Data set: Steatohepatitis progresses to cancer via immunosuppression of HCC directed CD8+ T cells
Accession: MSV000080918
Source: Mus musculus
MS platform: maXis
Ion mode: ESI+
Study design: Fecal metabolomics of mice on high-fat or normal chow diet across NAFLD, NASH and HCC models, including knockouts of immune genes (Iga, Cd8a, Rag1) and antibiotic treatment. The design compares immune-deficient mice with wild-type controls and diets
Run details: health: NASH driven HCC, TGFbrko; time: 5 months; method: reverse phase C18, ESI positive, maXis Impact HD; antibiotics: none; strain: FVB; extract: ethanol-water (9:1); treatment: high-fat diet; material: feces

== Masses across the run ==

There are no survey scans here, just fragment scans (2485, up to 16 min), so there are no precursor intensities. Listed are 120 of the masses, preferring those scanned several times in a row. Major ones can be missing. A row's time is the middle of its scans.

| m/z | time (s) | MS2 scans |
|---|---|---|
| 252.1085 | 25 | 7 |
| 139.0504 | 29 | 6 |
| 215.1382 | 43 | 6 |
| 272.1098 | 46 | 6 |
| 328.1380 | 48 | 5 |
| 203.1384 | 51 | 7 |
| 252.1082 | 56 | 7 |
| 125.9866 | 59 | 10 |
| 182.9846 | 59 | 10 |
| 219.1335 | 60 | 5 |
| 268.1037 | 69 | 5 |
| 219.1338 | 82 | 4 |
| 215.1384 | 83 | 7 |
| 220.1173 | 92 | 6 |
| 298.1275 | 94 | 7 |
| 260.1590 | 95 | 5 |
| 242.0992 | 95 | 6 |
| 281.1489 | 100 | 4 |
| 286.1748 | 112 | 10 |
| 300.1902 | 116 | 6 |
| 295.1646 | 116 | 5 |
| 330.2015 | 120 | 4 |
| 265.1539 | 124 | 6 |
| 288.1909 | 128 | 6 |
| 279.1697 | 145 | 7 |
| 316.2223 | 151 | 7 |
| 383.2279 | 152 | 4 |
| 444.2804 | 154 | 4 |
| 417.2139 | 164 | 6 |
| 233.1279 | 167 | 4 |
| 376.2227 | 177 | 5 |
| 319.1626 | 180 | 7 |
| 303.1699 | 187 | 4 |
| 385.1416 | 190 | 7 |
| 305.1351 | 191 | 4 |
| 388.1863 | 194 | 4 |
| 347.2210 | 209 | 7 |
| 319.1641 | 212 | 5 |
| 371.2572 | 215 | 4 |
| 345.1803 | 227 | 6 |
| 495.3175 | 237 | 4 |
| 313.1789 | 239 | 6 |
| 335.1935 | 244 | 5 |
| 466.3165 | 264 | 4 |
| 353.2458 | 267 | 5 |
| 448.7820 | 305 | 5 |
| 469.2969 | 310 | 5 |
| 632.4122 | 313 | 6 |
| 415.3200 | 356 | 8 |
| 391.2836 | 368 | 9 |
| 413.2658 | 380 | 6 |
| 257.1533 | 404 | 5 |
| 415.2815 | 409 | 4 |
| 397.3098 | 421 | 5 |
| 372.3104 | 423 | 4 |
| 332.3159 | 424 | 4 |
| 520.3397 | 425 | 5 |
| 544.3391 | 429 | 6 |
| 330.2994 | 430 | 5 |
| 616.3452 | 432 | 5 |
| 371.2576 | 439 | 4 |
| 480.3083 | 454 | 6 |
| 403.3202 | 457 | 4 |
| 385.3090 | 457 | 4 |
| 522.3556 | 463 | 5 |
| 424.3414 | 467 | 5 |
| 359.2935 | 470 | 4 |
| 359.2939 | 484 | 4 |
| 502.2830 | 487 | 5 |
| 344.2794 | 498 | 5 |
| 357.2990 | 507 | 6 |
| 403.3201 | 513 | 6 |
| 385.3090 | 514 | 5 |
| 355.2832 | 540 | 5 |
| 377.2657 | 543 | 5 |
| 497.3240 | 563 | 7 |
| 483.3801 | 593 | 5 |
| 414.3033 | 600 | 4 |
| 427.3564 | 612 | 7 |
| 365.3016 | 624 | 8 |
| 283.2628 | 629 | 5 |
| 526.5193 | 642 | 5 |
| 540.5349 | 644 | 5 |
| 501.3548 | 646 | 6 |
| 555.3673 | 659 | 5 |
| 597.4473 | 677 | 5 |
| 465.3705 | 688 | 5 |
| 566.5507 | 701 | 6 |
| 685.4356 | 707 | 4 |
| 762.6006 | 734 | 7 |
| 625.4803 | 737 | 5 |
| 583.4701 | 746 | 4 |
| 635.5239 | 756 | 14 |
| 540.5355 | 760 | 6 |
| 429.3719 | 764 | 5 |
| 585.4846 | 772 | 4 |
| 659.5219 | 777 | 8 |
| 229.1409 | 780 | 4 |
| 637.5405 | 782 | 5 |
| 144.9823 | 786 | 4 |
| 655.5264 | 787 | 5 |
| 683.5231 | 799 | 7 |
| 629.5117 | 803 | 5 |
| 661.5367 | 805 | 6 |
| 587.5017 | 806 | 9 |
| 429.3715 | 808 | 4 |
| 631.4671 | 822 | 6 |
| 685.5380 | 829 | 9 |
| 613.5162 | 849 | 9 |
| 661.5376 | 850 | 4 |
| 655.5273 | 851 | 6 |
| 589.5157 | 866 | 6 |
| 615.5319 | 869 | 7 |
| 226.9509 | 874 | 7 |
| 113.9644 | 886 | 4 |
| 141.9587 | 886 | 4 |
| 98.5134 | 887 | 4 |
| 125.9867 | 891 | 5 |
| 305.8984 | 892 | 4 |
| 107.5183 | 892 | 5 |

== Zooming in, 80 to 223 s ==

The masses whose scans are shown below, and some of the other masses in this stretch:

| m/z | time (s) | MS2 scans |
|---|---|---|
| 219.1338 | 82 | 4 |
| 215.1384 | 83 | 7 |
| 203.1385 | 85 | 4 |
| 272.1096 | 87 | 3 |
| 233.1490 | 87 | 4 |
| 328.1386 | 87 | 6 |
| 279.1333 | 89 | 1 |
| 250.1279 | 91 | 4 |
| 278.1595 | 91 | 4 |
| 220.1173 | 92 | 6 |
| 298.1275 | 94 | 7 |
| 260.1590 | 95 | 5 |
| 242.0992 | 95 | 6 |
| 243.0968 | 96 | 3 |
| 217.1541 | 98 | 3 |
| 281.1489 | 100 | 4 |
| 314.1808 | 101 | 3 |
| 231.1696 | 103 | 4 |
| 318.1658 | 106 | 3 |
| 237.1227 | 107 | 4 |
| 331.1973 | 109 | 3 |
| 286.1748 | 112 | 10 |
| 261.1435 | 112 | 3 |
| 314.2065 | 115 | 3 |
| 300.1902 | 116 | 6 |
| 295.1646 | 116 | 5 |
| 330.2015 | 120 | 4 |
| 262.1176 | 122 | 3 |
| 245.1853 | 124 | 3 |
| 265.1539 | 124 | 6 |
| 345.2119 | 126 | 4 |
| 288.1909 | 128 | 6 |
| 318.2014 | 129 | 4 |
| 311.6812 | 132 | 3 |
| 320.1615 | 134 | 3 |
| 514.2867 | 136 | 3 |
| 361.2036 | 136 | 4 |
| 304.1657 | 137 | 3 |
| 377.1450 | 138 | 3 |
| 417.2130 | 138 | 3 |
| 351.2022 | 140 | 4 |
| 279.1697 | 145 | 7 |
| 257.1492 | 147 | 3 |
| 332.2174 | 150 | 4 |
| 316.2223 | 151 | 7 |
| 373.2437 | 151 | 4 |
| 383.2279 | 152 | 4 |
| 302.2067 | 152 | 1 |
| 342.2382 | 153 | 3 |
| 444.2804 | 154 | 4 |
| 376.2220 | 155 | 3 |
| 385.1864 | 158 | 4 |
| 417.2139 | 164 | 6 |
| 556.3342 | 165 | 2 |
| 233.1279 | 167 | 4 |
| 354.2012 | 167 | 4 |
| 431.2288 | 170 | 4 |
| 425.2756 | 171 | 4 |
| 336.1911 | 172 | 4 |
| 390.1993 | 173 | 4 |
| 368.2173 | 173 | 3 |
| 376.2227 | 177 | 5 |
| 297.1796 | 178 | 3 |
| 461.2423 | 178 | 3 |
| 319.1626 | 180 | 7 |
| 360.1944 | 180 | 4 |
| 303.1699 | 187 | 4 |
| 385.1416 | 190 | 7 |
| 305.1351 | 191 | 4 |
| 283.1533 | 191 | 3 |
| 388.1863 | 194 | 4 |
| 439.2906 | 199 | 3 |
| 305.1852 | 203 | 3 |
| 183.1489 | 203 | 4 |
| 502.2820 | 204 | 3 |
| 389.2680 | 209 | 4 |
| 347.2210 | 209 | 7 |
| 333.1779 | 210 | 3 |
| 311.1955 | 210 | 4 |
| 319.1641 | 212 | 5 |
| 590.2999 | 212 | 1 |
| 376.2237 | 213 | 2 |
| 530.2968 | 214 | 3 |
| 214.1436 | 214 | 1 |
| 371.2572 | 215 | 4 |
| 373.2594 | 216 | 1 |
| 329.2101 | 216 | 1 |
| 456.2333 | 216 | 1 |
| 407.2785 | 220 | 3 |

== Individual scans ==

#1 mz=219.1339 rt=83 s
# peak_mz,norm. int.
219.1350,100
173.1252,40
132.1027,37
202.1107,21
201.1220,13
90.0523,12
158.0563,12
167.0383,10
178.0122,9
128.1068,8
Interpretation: Ion C9H19N2O4+, likely [M+H]+ of C9H18N2O4; structure open.

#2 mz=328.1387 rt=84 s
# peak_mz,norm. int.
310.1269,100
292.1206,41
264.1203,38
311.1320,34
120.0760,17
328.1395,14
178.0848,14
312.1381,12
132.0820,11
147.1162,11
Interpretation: Ion C15H22NO7+, likely [M+H]+ of C15H21NO7; structure open.

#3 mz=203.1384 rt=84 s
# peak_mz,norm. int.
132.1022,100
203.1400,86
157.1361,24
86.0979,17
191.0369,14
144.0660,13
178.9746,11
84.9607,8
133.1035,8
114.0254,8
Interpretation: Tentatively Ala-Leu, CC(C)CC(NC(=O)C(C)N)C(=O)O or a related isomer (C9H18N2O3, [M+H]+). (p = 0.58).
Peak formulas, by exact mass:
- 203.1400 = precursor
- 144.0660 = C6H10NO3+ (loss of C3H9N)
- 132.1022 = C6H14NO2+ (loss of C3H5NO)

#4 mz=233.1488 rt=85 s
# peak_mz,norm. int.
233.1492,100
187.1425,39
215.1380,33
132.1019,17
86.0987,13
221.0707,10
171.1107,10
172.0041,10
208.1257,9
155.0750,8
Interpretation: Ion C10H21N2O4+, likely [M+H]+ of C10H20N2O4; structure open.

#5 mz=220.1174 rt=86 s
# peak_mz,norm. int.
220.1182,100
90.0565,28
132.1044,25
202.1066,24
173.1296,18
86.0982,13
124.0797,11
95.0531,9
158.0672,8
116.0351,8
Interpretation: Composition C9H18NO5+; not identified further.

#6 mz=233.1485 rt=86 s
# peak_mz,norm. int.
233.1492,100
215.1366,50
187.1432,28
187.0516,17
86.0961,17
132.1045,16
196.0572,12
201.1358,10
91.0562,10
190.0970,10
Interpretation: Composition C10H21N2O4+; not identified further. This scan alone may not settle the call.

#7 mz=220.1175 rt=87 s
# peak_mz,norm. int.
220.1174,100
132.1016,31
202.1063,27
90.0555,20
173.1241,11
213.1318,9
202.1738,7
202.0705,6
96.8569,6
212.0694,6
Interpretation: Tentatively pantothenic acid, CC(C)(CO)C(O)C(=O)NCCC(=O)O (C9H17NO5, [M+H]+).

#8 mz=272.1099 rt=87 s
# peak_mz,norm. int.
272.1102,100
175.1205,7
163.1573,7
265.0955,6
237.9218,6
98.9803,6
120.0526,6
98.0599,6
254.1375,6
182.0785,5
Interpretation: Ion formula probably C10H19NNaO6+. This ion alone may not settle the call.

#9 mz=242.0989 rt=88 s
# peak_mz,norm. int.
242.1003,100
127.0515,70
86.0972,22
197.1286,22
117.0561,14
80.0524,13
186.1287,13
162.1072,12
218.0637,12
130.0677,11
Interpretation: Appears at about the same time as scan 7, and together they fit one molecule, C9H17NO5, as [M+H]+ there and [M+Na]+ here. That would make the ion C9H17NNaO5+.

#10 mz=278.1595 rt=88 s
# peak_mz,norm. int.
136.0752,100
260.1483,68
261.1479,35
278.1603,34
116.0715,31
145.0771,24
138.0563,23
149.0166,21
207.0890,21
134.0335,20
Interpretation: Ion formula probably C12H24NO6+.

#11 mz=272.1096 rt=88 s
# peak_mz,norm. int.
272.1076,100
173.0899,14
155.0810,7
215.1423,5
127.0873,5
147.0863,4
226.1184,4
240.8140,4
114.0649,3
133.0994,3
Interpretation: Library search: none. No formula scored well.

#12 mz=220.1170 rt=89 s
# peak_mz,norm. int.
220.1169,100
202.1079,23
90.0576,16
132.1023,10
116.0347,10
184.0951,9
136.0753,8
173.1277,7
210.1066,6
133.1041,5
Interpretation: Ion formula probably C9H18NO5+.

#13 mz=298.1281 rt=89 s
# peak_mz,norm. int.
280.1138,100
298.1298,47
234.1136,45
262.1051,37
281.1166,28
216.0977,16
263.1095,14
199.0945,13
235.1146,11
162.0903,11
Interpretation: Ion formula probably C14H20NO6+.

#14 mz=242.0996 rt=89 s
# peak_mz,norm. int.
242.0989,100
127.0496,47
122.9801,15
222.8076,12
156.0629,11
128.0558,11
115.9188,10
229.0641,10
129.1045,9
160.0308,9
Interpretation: Comes out with scan 7, and together they fit one molecule, C9H17NO5, as [M+H]+ there and [M+Na]+ here. So this ion is probably C9H17NNaO5+.

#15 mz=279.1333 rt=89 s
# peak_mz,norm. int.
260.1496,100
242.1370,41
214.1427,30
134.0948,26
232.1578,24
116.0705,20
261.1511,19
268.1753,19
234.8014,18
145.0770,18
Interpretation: Ion formula probably C14H19N2O4+. This scan alone may not settle the call. Some main peaks are unassigned, so the spectrum may be mixed.

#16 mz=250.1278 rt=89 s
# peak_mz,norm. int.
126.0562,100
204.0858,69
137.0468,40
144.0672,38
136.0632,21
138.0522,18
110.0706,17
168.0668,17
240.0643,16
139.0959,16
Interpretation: Ion formula probably C10H20NO6+. This scan alone may not settle the call.

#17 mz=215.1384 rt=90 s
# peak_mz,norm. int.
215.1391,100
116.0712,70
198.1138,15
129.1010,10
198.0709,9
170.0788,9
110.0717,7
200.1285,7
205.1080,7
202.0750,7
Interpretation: Ion C10H19N2O3+, likely [M+H]+ of C10H18N2O3; structure open.

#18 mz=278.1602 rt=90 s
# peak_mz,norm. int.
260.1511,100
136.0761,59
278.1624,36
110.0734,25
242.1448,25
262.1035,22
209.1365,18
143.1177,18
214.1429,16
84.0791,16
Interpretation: Ion formula probably C12H24NO6+. This scan alone may not settle the call.

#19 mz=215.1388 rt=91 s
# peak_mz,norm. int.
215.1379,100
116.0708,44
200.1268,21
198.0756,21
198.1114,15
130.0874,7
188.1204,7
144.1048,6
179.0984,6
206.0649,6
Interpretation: Ion C10H19N2O3+, likely [M+H]+ of C10H18N2O3; structure open.

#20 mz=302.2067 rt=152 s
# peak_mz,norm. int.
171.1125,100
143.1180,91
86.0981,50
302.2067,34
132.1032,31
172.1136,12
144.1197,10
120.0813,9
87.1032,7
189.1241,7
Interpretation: Ion C14H28N3O4+, likely [M+H]+ of C14H27N3O4; structure open. This scan alone may not settle the call. (p = 0.93).
Candidates for C14H27N3O4 [M+H]+, with the chance of each:
- 16% Ala-Leu-Val, CC(C)CC(NC(=O)C(C)N)C(=O)NC(C(=O)O)C(C)C
- 8% Ala-Ile-Val, CCC(C)C(NC(=O)C(C)N)C(=O)NC(C(=O)O)C(C)C
- 3% Ala-Val-Leu, CC(C)CC(NC(=O)C(NC(=O)C(C)N)C(C)C)C(=O)O
- 73% not listed
Peak formulas, by exact mass:
- 302.2067 = precursor
- 189.1241 = C8H17N2O3+
- 171.1125 = C8H15N2O2+
- 143.1180 = C7H15N2O+
- 120.0813 = C8H10N+

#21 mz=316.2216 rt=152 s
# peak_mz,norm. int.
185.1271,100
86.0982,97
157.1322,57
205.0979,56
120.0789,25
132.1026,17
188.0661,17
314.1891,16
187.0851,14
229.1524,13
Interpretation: Ion formula probably C15H30N3O4+. This scan alone may not settle the call.

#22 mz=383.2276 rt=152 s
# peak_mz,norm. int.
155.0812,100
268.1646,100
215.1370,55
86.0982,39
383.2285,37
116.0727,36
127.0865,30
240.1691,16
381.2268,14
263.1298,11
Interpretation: Ion formula probably C18H31N4O5+. This scan alone may not settle the call.

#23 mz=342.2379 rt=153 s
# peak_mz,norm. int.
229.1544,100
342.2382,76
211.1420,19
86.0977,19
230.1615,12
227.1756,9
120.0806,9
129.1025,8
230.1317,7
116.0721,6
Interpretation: Ion C17H32N3O4+, likely [M+H]+ of C17H31N3O4; structure open. This scan alone may not settle the call. (p = 0.86).
Candidates for C17H31N3O4 [M+H]+, with the chance of each:
- 19% diprotin A, CCC(C)C(N)C(=O)N1CCCC1C(=O)NC(C(=O)O)C(C)CC
- 3% Leu-Pro-Ile, CCC(C)C(NC(=O)C1CCCN1C(=O)C(N)CC(C)C)C(=O)O
- 3% Ile-Pro-Leu, CCC(C)C(N)C(=O)N1CCCC1C(=O)NC(CC(C)C)C(=O)O
- 75% not listed
Peak formulas, by exact mass:
- 342.2382 = precursor
- 229.1544 = C11H21N2O3+
- 227.1756 = C12H23N2O2+
- 129.1025 = C6H13N2O+
- 120.0806 = C8H10N+

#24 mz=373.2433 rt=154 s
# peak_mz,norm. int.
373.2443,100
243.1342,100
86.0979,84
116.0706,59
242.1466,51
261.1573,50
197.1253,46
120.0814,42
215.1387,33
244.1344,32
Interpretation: Ion formula probably C17H33N4O5+. This scan alone may not settle the call. (p = 0.84).
Candidates for C17H32N4O5 [M+H]+, with the chance of each:
- 4% Ile-Gln-Ile, CCC(C)C(N)C(=O)NC(CCC(N)=O)C(=O)NC(C(=O)O)C(C)CC
- 3% Leu-Gln-Leu, CC(C)CC(N)C(=O)NC(CCC(N)=O)C(=O)NC(CC(C)C)C(=O)O
- 3% Leu-Gln-Ile, CCC(C)C(NC(=O)C(CCC(N)=O)NC(=O)C(N)CC(C)C)C(=O)O
- 90% not listed
Peak formulas, by exact mass:
- 373.2443 = precursor
- 244.1344 = C15H18NO2+
- 243.1342 = C11H19N2O4+
- 215.1387 = C10H19N2O3+
- 197.1253 = C5H17N4O4+
- 120.0814 = C8H10N+
- 116.0706 = C5H10NO2+

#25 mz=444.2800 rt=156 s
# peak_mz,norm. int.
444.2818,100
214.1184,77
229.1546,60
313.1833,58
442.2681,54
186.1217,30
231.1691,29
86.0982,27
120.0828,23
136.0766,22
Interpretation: Ion formula probably C20H38N5O6+. This scan alone may not settle the call. (p = 0.78).
Peak formulas, by exact mass:
- 444.2818 = precursor
- 229.1546 = C11H21N2O3+
- 214.1184 = C9H16N3O3+
- 136.0766 = C8H10NO+

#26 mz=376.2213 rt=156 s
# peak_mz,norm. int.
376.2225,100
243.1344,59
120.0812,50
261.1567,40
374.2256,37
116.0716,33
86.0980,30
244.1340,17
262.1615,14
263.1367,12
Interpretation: Composition C20H30N3O4+; not identified further. This scan alone may not settle the call.

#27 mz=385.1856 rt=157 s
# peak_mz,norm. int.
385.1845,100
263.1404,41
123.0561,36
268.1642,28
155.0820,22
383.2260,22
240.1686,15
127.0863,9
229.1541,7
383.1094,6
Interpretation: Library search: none. No formula scored well. Low-mass fragments fit 155.0820 C7H11N2O2+, 123.0561 C6H7N2O+.

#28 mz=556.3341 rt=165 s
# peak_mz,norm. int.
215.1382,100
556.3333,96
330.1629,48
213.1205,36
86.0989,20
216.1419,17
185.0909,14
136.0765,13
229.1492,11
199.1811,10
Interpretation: Ion C26H46N5O8+, likely [M+H]+ of C26H45N5O8; structure open. (p = 0.95).
Candidates for C26H45N5O8 [M+H]+, with the chance of each:
- 7% CCC(C)C(N)C(=O)NC(C(=O)NC(CC(=O)O)C(=O)N1CCCC1C(=O)NC(C(=O)O)C(C)C)C(C)CC (in silico)
- 4% CCC(C)C(NC(=O)C(N)CC(C)C)C(=O)NC(CC(=O)O)C(=O)N1CCCC1C(=O)NC(C(=O)O)C(C)C (in silico)
- 3% CC(C)CC(N)C(=O)NC(CC(C)C)C(=O)NC(CC(=O)O)C(=O)N1CCCC1C(=O)NC(C(=O)O)C(C)C (in silico)
- 86% not listed
Peak formulas, by exact mass:
- 556.3333 = precursor
- 330.1629 = C9H24N5O8+
- 213.1205 = C5H17N4O5+
- 199.1811 = C11H23N2O+
- 185.0909 = C6H11N5O2+•
- 136.0765 = C8H10NO+

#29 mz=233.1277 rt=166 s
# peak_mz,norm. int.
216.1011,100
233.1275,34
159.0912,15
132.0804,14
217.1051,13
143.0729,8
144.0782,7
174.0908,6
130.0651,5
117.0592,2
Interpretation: Putatively Tryptophan ethyl ester (C13H16N2O2, [M+H]+): CCOC(=O)C(N)Cc1c[nH]c2ccccc12.
Peak formulas, by exact mass:
- 233.1275 = precursor
- 174.0908 = C11H12NO+ (loss of C2H5NO)
- 159.0912 = C10H11N2+ tryptophan immonium
- 132.0804 = C9H10N+ from *Cc1c[nH]c2ccccc12
- 130.0651 = C9H8N+ indolylmethyl (quinolinium)

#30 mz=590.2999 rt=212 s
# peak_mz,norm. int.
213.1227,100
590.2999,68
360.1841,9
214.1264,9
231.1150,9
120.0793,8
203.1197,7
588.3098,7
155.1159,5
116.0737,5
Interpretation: Ion C29H44N5O6S+, likely [M+H]+ of C29H43N5O6S; structure open. This scan alone may not settle the call. (p = 0.92).
Candidates for C29H43N5O6S [M+H]+, with the chance of each:
- 18% CSCCC(NC(=O)C(N)C(C)C)C(=O)NC(Cc1ccccc1)C(=O)N1CCCC1C(=O)N1CCCC1C(=O)O (in silico)
- 82% not listed

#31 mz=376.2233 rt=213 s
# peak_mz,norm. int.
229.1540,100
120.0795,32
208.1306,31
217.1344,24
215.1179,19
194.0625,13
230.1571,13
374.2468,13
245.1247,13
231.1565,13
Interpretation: Ion formula probably C20H30N3O4+.

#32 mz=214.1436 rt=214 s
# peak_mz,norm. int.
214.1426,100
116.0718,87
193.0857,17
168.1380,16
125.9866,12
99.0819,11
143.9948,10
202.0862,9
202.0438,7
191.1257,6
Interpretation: Ion C11H20NO3+, likely [M+H]+ of C11H19NO3; structure open.

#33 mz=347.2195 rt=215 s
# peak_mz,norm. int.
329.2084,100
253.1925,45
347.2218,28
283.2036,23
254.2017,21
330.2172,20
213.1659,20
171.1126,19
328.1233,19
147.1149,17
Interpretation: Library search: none. No formula scored well. Losses from the precursor: CH2O2 + H2O to 283.2036.

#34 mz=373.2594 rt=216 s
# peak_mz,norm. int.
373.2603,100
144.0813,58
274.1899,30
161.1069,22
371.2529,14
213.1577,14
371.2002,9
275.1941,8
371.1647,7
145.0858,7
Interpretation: Composition C21H33N4O2+; not identified further. This scan alone may not settle the call.

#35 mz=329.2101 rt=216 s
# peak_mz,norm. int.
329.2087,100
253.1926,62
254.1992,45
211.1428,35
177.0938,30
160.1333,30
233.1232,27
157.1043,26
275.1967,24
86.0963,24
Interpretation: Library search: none. No formula scored well. Low-mass fragments fit 86.0963 C5H12N+. Often a marker: 86.0963 (leucine or isoleucine immonium); isomers are possible.

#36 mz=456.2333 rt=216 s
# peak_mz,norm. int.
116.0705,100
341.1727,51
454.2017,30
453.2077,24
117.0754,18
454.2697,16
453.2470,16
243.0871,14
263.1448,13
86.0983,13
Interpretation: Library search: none. No formula scored well. Low-mass fragments fit 116.0705 C5H10NO2+.

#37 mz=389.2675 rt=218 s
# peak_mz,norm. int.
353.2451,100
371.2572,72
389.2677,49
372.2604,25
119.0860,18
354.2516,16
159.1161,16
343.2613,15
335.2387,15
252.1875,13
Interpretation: Composition C24H37O4+; not identified further. This scan alone may not settle the call.

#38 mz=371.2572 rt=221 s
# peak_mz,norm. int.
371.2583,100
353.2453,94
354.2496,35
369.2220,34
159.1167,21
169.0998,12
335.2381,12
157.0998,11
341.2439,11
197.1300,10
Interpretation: Composition C24H35O3+; not identified further. May be an in-source fragment.

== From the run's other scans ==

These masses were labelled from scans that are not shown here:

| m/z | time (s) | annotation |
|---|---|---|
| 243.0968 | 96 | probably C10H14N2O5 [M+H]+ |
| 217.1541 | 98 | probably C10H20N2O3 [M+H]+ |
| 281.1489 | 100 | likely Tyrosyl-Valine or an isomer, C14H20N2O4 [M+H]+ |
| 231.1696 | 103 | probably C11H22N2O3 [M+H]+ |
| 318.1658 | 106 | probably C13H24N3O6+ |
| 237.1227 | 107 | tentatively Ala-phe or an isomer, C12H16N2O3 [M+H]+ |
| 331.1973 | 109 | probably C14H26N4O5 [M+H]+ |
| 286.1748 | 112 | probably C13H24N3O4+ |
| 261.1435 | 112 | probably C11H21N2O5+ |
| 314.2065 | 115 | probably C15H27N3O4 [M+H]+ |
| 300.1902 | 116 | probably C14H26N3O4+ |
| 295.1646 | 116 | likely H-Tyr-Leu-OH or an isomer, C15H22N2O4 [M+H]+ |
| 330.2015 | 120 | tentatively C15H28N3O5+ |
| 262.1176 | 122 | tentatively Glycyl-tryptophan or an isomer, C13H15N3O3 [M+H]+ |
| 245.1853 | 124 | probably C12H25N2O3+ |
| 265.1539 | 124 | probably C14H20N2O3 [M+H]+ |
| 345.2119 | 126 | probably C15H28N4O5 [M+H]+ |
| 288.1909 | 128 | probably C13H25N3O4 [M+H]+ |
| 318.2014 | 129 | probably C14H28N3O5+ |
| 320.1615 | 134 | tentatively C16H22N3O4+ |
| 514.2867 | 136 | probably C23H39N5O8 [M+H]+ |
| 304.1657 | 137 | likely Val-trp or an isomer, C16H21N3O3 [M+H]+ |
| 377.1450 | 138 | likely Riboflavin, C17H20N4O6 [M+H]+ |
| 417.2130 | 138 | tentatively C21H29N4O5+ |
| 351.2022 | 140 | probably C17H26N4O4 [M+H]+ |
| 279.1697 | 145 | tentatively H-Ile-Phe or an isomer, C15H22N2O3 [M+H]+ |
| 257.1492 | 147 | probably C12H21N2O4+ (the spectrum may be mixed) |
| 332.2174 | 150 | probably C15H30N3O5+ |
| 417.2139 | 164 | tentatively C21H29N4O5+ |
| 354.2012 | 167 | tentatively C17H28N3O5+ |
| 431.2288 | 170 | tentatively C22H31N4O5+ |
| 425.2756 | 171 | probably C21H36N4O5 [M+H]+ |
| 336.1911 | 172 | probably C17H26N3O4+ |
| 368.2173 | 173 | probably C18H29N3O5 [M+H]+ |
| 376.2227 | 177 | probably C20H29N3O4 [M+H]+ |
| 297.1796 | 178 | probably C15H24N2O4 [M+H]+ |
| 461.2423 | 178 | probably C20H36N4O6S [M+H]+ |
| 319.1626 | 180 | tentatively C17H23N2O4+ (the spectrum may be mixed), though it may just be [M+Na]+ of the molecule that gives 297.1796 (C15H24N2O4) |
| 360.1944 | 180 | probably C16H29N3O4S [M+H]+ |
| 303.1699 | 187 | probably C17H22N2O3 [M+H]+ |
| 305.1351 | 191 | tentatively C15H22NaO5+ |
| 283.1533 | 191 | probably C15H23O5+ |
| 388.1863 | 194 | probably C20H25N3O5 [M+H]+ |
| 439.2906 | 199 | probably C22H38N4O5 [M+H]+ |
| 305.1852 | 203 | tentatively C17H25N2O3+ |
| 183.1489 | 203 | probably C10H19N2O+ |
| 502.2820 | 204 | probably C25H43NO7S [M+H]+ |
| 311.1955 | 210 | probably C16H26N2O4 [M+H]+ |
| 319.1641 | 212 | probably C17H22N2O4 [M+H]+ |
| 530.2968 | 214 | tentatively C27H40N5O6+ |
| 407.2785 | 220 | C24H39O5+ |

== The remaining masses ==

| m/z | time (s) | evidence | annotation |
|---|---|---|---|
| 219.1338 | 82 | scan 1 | probably C9H18N2O4 [M+H]+ |
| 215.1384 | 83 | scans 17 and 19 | probably C10H18N2O3 [M+H]+ |
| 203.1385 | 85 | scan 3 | tentatively Ala-Leu or an isomer, C9H18N2O3 [M+H]+ |
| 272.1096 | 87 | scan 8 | tentatively C10H19NNaO6+ |
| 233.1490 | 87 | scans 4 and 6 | probably C10H20N2O4 [M+H]+ |
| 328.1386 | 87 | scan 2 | probably C15H21NO7 [M+H]+ |
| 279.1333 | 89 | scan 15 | tentatively C14H19N2O4+ (the spectrum may be mixed) |
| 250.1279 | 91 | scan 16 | tentatively C10H20NO6+ |
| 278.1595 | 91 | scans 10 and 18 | tentatively C12H24NO6+ |
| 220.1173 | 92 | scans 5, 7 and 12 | tentatively pantothenic acid, C9H17NO5 [M+H]+ |
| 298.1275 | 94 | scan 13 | tentatively C14H20NO6+ |
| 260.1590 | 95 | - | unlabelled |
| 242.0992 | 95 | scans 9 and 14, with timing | probably [M+Na]+ of the molecule that gives 220.1173 (tentatively pantothenic acid) |
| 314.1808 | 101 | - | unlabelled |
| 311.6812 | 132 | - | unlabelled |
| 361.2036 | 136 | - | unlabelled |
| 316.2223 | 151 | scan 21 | tentatively C15H30N3O4+ |
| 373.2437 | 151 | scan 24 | tentatively C17H33N4O5+ |
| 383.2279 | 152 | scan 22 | tentatively C18H31N4O5+ |
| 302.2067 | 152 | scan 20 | probably C14H27N3O4 [M+H]+ |
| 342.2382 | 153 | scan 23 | probably C17H31N3O4 [M+H]+ |
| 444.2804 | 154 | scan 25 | tentatively C20H38N5O6+ |
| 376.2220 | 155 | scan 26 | probably C20H30N3O4+ |
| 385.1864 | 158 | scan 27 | unlabelled |
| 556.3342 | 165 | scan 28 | probably C26H45N5O8 [M+H]+ |
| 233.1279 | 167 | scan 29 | putatively Tryptophan ethyl ester, C13H16N2O2 [M+H]+ |
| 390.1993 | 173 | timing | probably [M+Na]+ of the molecule that gives 368.2173 (C18H29N3O5) |
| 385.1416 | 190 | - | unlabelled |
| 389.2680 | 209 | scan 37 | probably C24H37O4+ |
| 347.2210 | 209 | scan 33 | unlabelled |
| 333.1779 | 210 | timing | probably [M+Na]+ of the molecule that gives 311.1955 (C16H26N2O4) |
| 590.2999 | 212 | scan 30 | probably C29H43N5O6S [M+H]+ |
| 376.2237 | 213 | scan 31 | tentatively C20H30N3O4+ |
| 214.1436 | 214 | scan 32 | probably C11H19NO3 [M+H]+ |
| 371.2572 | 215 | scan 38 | probably C24H35O3+ |
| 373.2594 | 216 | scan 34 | probably C21H33N4O2+ |
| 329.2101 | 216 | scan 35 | unlabelled |
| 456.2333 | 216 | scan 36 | unlabelled |

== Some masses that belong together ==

- At 92 s, 2 masses probably come from one molecule, tentatively pantothenic acid (C9H17NO5): 220.1173 [M+H]+ and 242.0992 [M+Na]+.
- At 173 s, 2 masses probably come from one molecule, C18H29N3O5: 368.2173 [M+H]+ and 390.1993 [M+Na]+.
- At 210 s, 2 masses probably come from one molecule, C16H26N2O4: 311.1955 [M+H]+ and 333.1779 [M+Na]+.